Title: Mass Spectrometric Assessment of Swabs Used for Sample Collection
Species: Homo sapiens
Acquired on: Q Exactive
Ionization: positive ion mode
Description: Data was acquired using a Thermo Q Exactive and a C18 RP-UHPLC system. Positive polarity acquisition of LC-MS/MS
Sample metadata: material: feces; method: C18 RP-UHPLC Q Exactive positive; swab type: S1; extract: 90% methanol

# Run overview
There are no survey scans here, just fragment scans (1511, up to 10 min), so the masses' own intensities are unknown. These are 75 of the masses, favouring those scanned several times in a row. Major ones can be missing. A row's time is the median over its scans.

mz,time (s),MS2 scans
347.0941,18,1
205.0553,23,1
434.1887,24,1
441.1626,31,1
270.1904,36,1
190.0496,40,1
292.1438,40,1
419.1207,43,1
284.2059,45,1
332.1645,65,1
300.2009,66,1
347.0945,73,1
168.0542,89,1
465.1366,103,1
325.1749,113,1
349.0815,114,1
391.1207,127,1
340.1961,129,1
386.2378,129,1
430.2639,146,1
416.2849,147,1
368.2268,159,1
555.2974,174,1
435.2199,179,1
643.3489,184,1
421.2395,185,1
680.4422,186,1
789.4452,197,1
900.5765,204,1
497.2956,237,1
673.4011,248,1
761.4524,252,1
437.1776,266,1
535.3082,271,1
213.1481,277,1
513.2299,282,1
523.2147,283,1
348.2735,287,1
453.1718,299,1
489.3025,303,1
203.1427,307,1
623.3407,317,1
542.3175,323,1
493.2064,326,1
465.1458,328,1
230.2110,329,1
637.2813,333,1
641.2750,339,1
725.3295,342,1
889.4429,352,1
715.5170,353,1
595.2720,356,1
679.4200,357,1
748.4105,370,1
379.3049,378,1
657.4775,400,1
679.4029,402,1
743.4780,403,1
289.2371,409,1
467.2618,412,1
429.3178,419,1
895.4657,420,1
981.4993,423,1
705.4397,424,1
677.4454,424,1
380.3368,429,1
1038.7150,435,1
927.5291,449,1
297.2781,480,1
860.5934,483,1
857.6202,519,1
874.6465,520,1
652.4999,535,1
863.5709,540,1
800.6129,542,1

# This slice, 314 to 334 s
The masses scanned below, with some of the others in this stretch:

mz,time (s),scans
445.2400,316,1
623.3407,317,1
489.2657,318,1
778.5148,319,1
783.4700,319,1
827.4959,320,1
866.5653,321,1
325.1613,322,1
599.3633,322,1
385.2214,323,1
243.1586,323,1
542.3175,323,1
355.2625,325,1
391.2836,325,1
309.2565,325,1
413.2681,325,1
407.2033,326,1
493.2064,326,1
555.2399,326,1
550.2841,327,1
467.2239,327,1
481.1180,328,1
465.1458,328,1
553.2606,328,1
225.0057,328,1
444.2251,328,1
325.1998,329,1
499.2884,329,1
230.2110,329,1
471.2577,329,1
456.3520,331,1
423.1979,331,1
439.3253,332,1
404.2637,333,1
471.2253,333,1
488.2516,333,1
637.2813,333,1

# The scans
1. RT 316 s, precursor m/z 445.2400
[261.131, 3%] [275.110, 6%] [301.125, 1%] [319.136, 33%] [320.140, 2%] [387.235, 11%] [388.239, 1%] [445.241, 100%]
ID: Ion C20H38NaO9+, likely [M+Na]+ of C20H38O9; structure open. Class: Carboxylic acids and derivatives.
Peaks: m/z 261.131 C10H22NaO6+; m/z 275.110 C10H20NaO7+; m/z 319.136 C12H24NaO8+; m/z 387.235 C18H36NaO7+ (C2H2O2 lost); m/z 445.241 C20H38NaO9+ (precursor)
Structure candidates for C20H38O9 [M+Na]+, most likely first: CCCCCCCC(=O)OCCOCCOCCOCCOCCOCC(=O)O (0.45); CCCCC(CC)C(=O)OCCOCCOCCOCCOCCOCC(=O)O (0.26); something else (0.29)

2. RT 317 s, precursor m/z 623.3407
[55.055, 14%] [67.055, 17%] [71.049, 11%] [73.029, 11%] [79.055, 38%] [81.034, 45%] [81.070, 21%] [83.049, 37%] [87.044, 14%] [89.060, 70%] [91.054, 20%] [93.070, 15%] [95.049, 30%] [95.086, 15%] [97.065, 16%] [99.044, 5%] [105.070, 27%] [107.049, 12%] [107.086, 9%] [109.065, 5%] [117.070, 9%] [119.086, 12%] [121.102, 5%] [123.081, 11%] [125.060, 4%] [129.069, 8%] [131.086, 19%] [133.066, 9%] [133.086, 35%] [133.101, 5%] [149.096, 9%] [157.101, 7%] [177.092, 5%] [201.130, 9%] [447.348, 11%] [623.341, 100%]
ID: Formula candidates: C33H51O11+ 0.59. Top candidate: [M+H]+ of C33H50O11. If C33H51O11+: assigned ions: 447.348 C28H47O4+, 157.101 C12H13+, 149.096 C10H13O+, 133.066 C9H9O+, 129.069 C10H9+, 125.060 C7H9O2+, 123.081 C8H11O+, 121.102 C9H13+, 119.086 C9H11+, 117.070 C9H9+, 109.065 C7H9O+, 107.086 C8H11+, 107.049 C7H7O+, 105.070 C8H9+, 99.044 C5H7O2+, 97.065 C6H9O+, 95.086 C7H11+, 95.049 C6H7O+, 93.070 C7H9+, 91.054 C7H7+, 89.060 C4H9O2+, 87.044 C4H7O2+, 83.049 C5H7O+, 81.070 C6H9+, 81.034 C5H5O+, 79.055 C6H7+, 73.029 C3H5O2+, 71.049 C4H7O+, 67.055 C5H7+, 55.055 C4H7+.

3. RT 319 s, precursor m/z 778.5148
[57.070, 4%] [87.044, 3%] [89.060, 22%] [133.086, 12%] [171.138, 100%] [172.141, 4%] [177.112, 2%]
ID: Likely CCCCCCCC(=O)OCCOCCOCCOCCOCCOCCOCCOCCOCCOCCOCCOCCOCCOCCO (C36H72O16, [M+NH4]+). Class: Fatty Acyls.
Peaks: m/z 57.070 C4H9+; m/z 89.060 C4H9O2+; m/z 171.138 C10H19O2+
Structure candidates for C36H72O16 [M+NH4]+, most likely first: CCCCCCCC(=O)OCCOCCOCCOCCOCCOCCOCCOCCOCCOCCOCCOCCOCCOCCO (0.72); CCCCC(CC)C(=O)OCCOCCOCCOCCOCCOCCOCCOCCOCCOCCOCCOCCOCCOCCO (0.04); something else (0.24)

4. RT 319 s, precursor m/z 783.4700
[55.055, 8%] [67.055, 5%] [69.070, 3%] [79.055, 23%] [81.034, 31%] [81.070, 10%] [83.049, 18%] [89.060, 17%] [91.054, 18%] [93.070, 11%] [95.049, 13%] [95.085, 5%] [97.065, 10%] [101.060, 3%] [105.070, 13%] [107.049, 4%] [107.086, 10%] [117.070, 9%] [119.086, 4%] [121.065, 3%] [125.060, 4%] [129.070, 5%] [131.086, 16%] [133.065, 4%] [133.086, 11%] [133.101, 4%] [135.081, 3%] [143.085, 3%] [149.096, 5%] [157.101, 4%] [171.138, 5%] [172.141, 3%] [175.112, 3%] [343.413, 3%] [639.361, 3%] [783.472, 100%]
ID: Elutes with scan 3, and together they fit one molecule, C36H72O16, as [M+NH4]+ there and [M+Na]+ here. [M+Na]+ of C36H72O16; best candidate, uncertain: CCCCCCCC(=O)OCCOCCOCCOCCOCCOCCOCCOCCOCCOCCOCCOCCOCCOCCO. Another ion of the same compound would help confirm this.
Peaks: m/z 55.055 C4H7+; m/z 67.055 C5H7+; m/z 69.070 C5H9+; m/z 79.055 C6H7+; m/z 81.034 C5H5O+; m/z 81.070 C6H9+; m/z 83.049 C5H7O+; m/z 89.060 C4H9O2+; m/z 91.054 C7H7+; m/z 93.070 C7H9+; m/z 95.049 C6H7O+; m/z 95.085 C7H11+; m/z 97.065 C6H9O+; m/z 101.060 C5H9O2+; m/z 105.070 C8H9+; m/z 107.049 C7H7O+; m/z 107.086 C8H11+; m/z 117.070 C9H9+; m/z 119.086 C9H11+; m/z 121.065 C8H9O+; m/z 125.060 C7H9O2+; m/z 129.070 C10H9+; m/z 133.065 C9H9O+; m/z 135.081 C9H11O+; m/z 143.085 C11H11+; m/z 149.096 C10H13O+; m/z 157.101 C12H13+; m/z 171.138 C10H19O2+; m/z 175.112 C12H15O+; m/z 783.472 C36H72NaO16+ (precursor)

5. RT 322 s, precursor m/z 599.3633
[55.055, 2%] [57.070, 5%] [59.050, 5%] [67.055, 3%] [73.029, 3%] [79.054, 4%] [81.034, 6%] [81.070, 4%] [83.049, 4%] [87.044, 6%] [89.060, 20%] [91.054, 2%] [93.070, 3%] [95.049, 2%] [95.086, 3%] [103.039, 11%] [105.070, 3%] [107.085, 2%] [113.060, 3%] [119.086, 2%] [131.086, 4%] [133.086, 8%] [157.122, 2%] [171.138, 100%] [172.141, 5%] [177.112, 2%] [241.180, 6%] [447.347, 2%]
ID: Composition C28H55O13+; not identified further.
Peaks: m/z 57.070 C4H9+; m/z 59.050 C3H7O+; m/z 81.034 C5H5O+; m/z 83.049 C5H7O+; m/z 87.044 C4H7O2+; m/z 89.060 C4H9O2+; m/z 103.039 C4H7O3+; m/z 171.138 C10H19O2+; m/z 241.180 C14H25O3+

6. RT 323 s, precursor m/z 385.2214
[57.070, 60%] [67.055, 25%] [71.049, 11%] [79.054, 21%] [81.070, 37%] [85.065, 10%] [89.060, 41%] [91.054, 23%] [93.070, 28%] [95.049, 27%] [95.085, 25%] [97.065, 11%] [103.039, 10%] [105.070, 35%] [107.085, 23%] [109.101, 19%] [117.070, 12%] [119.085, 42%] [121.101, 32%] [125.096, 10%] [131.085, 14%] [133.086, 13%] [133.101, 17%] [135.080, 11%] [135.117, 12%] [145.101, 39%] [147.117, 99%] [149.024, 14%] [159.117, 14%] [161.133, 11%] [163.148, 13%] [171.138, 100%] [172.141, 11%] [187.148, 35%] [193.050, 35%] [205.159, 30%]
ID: Best ion formula, uncertain: C20H33O7+.
Peaks: m/z 57.070 C4H9+; m/z 67.055 C5H7+; m/z 71.049 C4H7O+; m/z 79.054 C6H7+; m/z 81.070 C6H9+; m/z 85.065 C5H9O+; m/z 89.060 C4H9O2+; m/z 91.054 C7H7+; m/z 93.070 C7H9+; m/z 95.049 C6H7O+; m/z 95.085 C7H11+; m/z 97.065 C6H9O+; m/z 103.039 C4H7O3+; m/z 105.070 C8H9+; m/z 107.085 C8H11+; m/z 109.101 C8H13+; m/z 117.070 C9H9+; m/z 119.085 C9H11+; m/z 121.101 C9H13+; m/z 125.096 C8H13O+; m/z 135.080 C9H11O+; m/z 135.117 C10H15+; m/z 145.101 C11H13+; m/z 147.117 C11H15+; m/z 149.024 C8H5O3+; m/z 159.117 C12H15+; m/z 161.133 C12H17+; m/z 163.148 C12H19+; m/z 171.138 C10H19O2+; m/z 187.148 C14H19+; m/z 193.050 C10H9O4+; m/z 205.159 C14H21O+

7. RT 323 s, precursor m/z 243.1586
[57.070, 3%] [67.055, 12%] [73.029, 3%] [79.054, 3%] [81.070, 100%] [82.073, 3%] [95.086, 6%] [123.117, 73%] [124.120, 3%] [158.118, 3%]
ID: Ion C13H23O4+, likely [M+H]+ of C13H22O4; structure open.
Peaks: m/z 67.055 C5H7+; m/z 81.070 C6H9+; m/z 95.086 C7H11+; m/z 123.117 C9H15+

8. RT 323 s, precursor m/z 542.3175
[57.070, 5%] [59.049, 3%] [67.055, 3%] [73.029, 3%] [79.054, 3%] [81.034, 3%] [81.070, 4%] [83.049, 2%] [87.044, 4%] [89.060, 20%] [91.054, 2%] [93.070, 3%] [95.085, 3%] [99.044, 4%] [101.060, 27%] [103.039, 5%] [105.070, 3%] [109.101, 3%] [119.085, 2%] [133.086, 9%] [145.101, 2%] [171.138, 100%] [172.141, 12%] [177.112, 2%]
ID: Low-mass fragments fit 171.138 C10H19O2+, 103.039 C4H7O3+, 101.060 C5H9O2+, 89.060 C4H9O2+, 57.070 C4H9+. Commonly read as 89.060 (polyethylene glycol unit), though other structures fit. Formula candidates: C24H48NO12+ 0.38.

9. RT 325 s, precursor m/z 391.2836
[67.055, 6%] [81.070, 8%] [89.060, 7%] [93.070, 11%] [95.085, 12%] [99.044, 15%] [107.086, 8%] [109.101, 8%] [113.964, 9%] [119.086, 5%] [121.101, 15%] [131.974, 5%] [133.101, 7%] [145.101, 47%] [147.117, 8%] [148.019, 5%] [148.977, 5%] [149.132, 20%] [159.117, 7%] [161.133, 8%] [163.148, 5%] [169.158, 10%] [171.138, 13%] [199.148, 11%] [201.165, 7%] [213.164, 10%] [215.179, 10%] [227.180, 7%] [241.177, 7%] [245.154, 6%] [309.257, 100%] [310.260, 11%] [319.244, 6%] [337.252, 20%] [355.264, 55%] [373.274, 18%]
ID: C24H38O4, seen as [M+H]+. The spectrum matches 12-Ketolithocholic acid, CC(CCC(=O)O)C1CCC2C3CCC4CC(O)CCC4(C)C3CC(=O)C12C (MSI level 2). Belongs to Steroids and steroid derivatives.
Peaks: m/z 67.055 C5H7+; m/z 81.070 C6H9+; m/z 93.070 C7H9+; m/z 95.085 C7H11+; m/z 107.086 C8H11+; m/z 109.101 C8H13+; m/z 119.086 C9H11+; m/z 121.101 C9H13+; m/z 145.101 C11H13+; m/z 147.117 C11H15+; m/z 149.132 C11H17+; m/z 159.117 C12H15+; m/z 161.133 C12H17+; m/z 163.148 C12H19+; m/z 199.148 C15H19+; m/z 201.165 C15H21+; m/z 213.164 C16H21+; m/z 215.179 C16H23+; m/z 227.180 C17H23+; m/z 245.154 C16H21O2+; m/z 309.257 C23H33+; m/z 337.252 C24H33O+ (3 H2O lost); m/z 355.264 C24H35O2+ (2 H2O lost); m/z 373.274 C24H37O3+ (H2O lost)

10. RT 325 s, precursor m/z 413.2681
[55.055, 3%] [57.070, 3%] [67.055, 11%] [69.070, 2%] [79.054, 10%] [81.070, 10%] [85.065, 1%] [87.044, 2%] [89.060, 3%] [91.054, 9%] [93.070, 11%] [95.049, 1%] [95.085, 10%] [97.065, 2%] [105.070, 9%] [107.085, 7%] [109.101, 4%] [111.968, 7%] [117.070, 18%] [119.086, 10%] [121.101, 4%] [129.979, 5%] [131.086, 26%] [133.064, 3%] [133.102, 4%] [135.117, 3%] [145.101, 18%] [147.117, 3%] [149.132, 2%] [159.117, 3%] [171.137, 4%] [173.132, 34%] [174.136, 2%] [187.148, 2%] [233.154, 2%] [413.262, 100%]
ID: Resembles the [M+H-H2O]+ spectrum of Prostaglandin H1 (CCCCCC(O)C=CC1C2CC(OO2)C1CCCCCCC(=O)O, m/z 337.2373); the precursor differs by +C6H4. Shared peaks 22, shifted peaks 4. That gives C26H37O4+. The formula is firmer than the structure.
Peaks: m/z 55.055 C4H7+; m/z 57.070 C4H9+; m/z 67.055 C5H7+; m/z 69.070 C5H9+; m/z 79.054 C6H7+; m/z 81.070 C6H9+; m/z 85.065 C5H9O+; m/z 91.054 C7H7+; m/z 93.070 C7H9+; m/z 95.085 C7H11+; m/z 97.065 C6H9O+; m/z 105.070 C8H9+; m/z 107.085 C8H11+; m/z 109.101 C8H13+; m/z 117.070 C9H9+; m/z 119.086 C9H11+; m/z 121.101 C9H13+; m/z 135.117 C10H15+; m/z 145.101 C11H13+; m/z 147.117 C11H15+; m/z 149.132 C11H17+; m/z 159.117 C12H15+; m/z 173.132 C13H17+

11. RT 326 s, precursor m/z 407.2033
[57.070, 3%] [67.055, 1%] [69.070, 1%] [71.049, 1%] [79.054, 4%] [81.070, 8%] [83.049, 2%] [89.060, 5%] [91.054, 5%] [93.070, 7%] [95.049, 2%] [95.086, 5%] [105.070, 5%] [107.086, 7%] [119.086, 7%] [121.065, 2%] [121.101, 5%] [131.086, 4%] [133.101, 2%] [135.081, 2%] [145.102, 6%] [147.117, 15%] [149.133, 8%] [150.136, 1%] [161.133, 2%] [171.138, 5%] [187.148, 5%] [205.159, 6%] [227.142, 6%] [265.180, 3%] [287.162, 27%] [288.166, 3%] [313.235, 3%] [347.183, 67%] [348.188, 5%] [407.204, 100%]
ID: Ion C20H32NaO7+, likely [M+Na]+ of C20H32O7; structure open.
Peaks: m/z 57.070 C4H9+; m/z 79.054 C6H7+; m/z 81.070 C6H9+; m/z 89.060 C4H9O2+; m/z 91.054 C7H7+; m/z 93.070 C7H9+; m/z 95.086 C7H11+; m/z 105.070 C8H9+; m/z 107.086 C8H11+; m/z 119.086 C9H11+; m/z 121.101 C9H13+; m/z 145.102 C11H13+; m/z 147.117 C11H15+; m/z 149.133 C11H17+; m/z 171.138 C10H19O2+; m/z 187.148 C14H19+; m/z 205.159 C14H21O+; m/z 265.180 C16H25O3+; m/z 287.162 C16H24NaO3+; m/z 347.183 C18H28NaO5+ (C2H4O2 lost); m/z 407.204 C20H32NaO7+ (precursor)

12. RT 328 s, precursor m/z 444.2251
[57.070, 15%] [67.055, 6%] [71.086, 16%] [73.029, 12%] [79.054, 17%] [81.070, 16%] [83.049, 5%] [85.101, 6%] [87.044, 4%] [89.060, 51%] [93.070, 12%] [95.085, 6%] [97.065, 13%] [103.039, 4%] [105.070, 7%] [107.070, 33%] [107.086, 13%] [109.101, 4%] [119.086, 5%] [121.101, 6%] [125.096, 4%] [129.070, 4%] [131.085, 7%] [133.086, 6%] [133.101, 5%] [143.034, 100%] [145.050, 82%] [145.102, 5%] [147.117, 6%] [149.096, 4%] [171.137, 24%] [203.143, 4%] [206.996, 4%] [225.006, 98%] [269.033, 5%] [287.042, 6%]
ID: Ion C18H38NO9S+, likely [M+NH4]+ of C18H34O9S; structure open. Class: Fatty Acyls.
Peaks: m/z 57.070 C4H9+; m/z 67.055 C5H7+; m/z 71.086 C5H11+; m/z 73.029 C3H5O2+; m/z 79.054 C6H7+; m/z 81.070 C6H9+; m/z 83.049 C5H7O+; m/z 85.101 C6H13+; m/z 89.060 C4H9O2+; m/z 93.070 C7H9+; m/z 95.085 C7H11+; m/z 97.065 C6H9O+; m/z 103.039 C4H7O3+; m/z 105.070 C8H9+; m/z 107.070 C4H11O3+; m/z 107.086 C8H11+; m/z 119.086 C9H11+; m/z 121.101 C9H13+; m/z 125.096 C8H13O+; m/z 143.034 C6H7O4+; m/z 145.050 C6H9O4+; m/z 145.102 C11H13+; m/z 147.117 C11H15+; m/z 149.096 C10H13O+; m/z 171.137 C10H19O2+; m/z 203.143 C14H19O+; m/z 206.996 C6H7O6S+; m/z 225.006 C6H9O7S+; m/z 287.042 C8H15O9S+
Structure candidates for C18H34O9S [M+NH4]+, most likely first: CCCCCCCCCCOCCOCCOC(=O)CC(C(=O)O)S(=O)(=O)O (in silico) (0.08); CCCCCCCCCCOCCOCCOC(=O)C(CC(=O)O)S(=O)(=O)O (in silico) (0.05); something else (0.87)

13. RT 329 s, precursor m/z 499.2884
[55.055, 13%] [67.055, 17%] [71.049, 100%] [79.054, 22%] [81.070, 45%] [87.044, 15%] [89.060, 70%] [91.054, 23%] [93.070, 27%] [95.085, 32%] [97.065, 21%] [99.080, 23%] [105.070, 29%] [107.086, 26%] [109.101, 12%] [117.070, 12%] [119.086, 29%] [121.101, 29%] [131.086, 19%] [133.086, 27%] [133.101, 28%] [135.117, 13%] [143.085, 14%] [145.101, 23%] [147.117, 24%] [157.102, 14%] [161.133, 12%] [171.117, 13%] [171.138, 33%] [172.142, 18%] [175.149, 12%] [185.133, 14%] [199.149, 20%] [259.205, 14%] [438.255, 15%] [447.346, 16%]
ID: C26H43O9+ fits the precursor's mass; [M+H]+ of C26H42O9. Structure not assigned.
Peaks: m/z 55.055 C4H7+; m/z 67.055 C5H7+; m/z 71.049 C4H7O+; m/z 79.054 C6H7+; m/z 81.070 C6H9+; m/z 87.044 C4H7O2+; m/z 89.060 C4H9O2+; m/z 91.054 C7H7+; m/z 93.070 C7H9+; m/z 95.085 C7H11+; m/z 97.065 C6H9O+; m/z 99.080 C6H11O+; m/z 105.070 C8H9+; m/z 107.086 C8H11+; m/z 109.101 C8H13+; m/z 117.070 C9H9+; m/z 119.086 C9H11+; m/z 121.101 C9H13+; m/z 135.117 C10H15+; m/z 143.085 C11H11+; m/z 145.101 C11H13+; m/z 147.117 C11H15+; m/z 157.102 C12H13+; m/z 161.133 C12H17+; m/z 171.117 C13H15+; m/z 171.138 C10H19O2+; m/z 175.149 C13H19+; m/z 185.133 C14H17+; m/z 199.149 C15H19+; m/z 259.205 C18H27O+

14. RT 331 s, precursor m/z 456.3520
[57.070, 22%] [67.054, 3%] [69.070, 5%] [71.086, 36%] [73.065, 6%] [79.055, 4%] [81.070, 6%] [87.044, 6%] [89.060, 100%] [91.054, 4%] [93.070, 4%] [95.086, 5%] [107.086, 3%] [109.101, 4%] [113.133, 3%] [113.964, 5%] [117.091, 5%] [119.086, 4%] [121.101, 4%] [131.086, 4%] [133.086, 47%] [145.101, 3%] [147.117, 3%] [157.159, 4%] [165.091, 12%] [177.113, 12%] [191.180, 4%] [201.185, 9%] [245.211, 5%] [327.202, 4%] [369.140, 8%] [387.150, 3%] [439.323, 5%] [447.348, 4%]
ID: Ion C22H50NO8+, likely [M+NH4]+ of C22H46O8; structure open. Class: Organooxygen compounds.
Peaks: m/z 57.070 C4H9+; m/z 69.070 C5H9+; m/z 71.086 C5H11+; m/z 73.065 C4H9O+; m/z 81.070 C6H9+; m/z 87.044 C4H7O2+; m/z 89.060 C4H9O2+; m/z 91.054 C7H7+; m/z 95.086 C7H11+; m/z 117.091 C6H13O2+; m/z 121.101 C9H13+; m/z 157.159 C10H21O+; m/z 165.091 C10H13O2+; m/z 191.180 C14H23+; m/z 201.185 C12H25O2+; m/z 245.211 C14H29O3+
Structure candidates for C22H46O8 [M+NH4]+, most likely first: CCCCCCCCOCCOCCOCCOCCOCCOCCOCCO (0.37); CCCCC(CC)COCCOCCOCCOCCOCCOCCOCCO (0.04); something else (0.59)

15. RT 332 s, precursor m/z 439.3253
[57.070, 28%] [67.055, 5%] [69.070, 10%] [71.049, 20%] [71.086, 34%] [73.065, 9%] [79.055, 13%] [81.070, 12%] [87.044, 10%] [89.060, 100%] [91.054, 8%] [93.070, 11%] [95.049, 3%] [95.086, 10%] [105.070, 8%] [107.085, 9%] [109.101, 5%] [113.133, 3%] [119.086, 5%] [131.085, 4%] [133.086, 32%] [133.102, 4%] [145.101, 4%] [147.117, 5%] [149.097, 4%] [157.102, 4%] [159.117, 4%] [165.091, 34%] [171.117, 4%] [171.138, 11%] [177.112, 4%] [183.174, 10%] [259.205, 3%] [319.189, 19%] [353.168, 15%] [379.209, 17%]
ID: Comes out with scan 14, and the two masses fit one molecule, C22H46O8, as [M+NH4]+ there and [M+H]+ here. The ion is then C22H47O8+.
Peaks: m/z 57.070 C4H9+; m/z 67.055 C5H7+; m/z 69.070 C5H9+; m/z 71.049 C4H7O+; m/z 71.086 C5H11+; m/z 73.065 C4H9O+; m/z 79.055 C6H7+; m/z 81.070 C6H9+; m/z 87.044 C4H7O2+; m/z 89.060 C4H9O2+; m/z 91.054 C7H7+; m/z 93.070 C7H9+; m/z 95.086 C7H11+; m/z 105.070 C8H9+; m/z 107.085 C8H11+; m/z 109.101 C8H13+; m/z 119.086 C9H11+; m/z 145.101 C11H13+; m/z 147.117 C11H15+; m/z 149.097 C10H13O+; m/z 159.117 C12H15+; m/z 165.091 C10H13O2+; m/z 171.138 C10H19O2+; m/z 183.174 C12H23O+

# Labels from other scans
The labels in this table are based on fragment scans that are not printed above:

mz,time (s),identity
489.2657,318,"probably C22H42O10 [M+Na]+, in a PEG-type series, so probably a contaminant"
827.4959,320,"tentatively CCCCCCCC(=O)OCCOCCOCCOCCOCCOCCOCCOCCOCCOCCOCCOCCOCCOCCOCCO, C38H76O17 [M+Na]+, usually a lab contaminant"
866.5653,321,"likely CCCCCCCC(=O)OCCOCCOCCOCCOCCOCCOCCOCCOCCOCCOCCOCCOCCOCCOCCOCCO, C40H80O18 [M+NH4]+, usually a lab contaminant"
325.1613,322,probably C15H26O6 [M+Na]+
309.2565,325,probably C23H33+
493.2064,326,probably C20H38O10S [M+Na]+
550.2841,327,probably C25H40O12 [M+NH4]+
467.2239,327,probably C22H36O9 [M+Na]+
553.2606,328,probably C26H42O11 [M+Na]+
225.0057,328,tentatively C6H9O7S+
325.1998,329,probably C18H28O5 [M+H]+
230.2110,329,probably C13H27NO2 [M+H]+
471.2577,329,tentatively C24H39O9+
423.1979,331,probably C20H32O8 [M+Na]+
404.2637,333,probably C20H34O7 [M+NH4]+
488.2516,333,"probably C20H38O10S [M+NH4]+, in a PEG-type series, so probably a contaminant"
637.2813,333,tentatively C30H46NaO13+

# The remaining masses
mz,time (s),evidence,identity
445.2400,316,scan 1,"probably C20H38O9 [M+Na]+, in a PEG-type series, so probably a contaminant"
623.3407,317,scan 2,unknown
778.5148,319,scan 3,"likely CCCCCCCC(=O)OCCOCCOCCOCCOCCOCCOCCOCCOCCOCCOCCOCCOCCOCCO, C36H72O16 [M+NH4]+, usually a lab contaminant"
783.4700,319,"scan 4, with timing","probably [M+Na]+ of the molecule that gives 778.5148 (C36H72O16), usually a lab contaminant"
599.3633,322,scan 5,C28H55O13+
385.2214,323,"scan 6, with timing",probably [M+H]+ of the molecule that gives 407.2033 (C20H32O7)
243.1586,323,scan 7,probably C13H22O4 [M+H]+
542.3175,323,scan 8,unknown
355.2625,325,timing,probably [M+H-2H2O]+ of the molecule that gives 391.2836 (putatively 12-Ketolithocholic acid)
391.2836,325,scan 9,"putatively 12-Ketolithocholic acid, C24H38O4 [M+H]+"
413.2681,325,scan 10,C26H37O4+
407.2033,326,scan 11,probably C20H32O7 [M+Na]+
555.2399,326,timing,probably [M+Na]+ of the molecule that gives 550.2841 (C25H40O12)
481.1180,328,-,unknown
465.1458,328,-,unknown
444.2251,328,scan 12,"probably C18H34O9S [M+NH4]+, in a PEG-type series, so probably a contaminant"
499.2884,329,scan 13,probably C26H42O9 [M+H]+
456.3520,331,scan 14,probably C22H46O8 [M+NH4]+
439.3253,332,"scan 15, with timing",probably [M+H]+ of the molecule that gives 456.3520 (C22H46O8)
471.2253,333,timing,"probably [M+H]+ of the molecule that gives 488.2516 (C20H38O10S), in a PEG-type series, so probably a contaminant"

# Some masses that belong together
- At 319 s, 2 masses probably come from one molecule, likely CCCCCCCC(=O)OCCOCCOCCOCCOCCOCCOCCOCCOCCOCCOCCOCCOCCOCCO (C36H72O16), usually a lab contaminant: 778.5148 [M+NH4]+ and 783.4700 [M+Na]+.
- At 325 s, 2 masses probably come from one molecule, putatively 12-Ketolithocholic acid (C24H38O4): 391.2836 [M+H]+ and 355.2625 [M+H-2H2O]+.
- At 326 s, 2 masses probably come from one molecule, C20H32O7: 407.2033 [M+Na]+ and 385.2214 [M+H]+.
- At 327 s, 2 masses probably come from one molecule, C25H40O12: 550.2841 [M+NH4]+ and 555.2399 [M+Na]+.
- At 331 s, 2 masses probably come from one molecule, C22H46O8: 456.3520 [M+NH4]+ and 439.3253 [M+H]+.
- At 333 s, 2 masses probably come from one molecule, C20H38O10S, in a PEG-type series, so probably a contaminant: 488.2516 [M+NH4]+ and 471.2253 [M+H]+.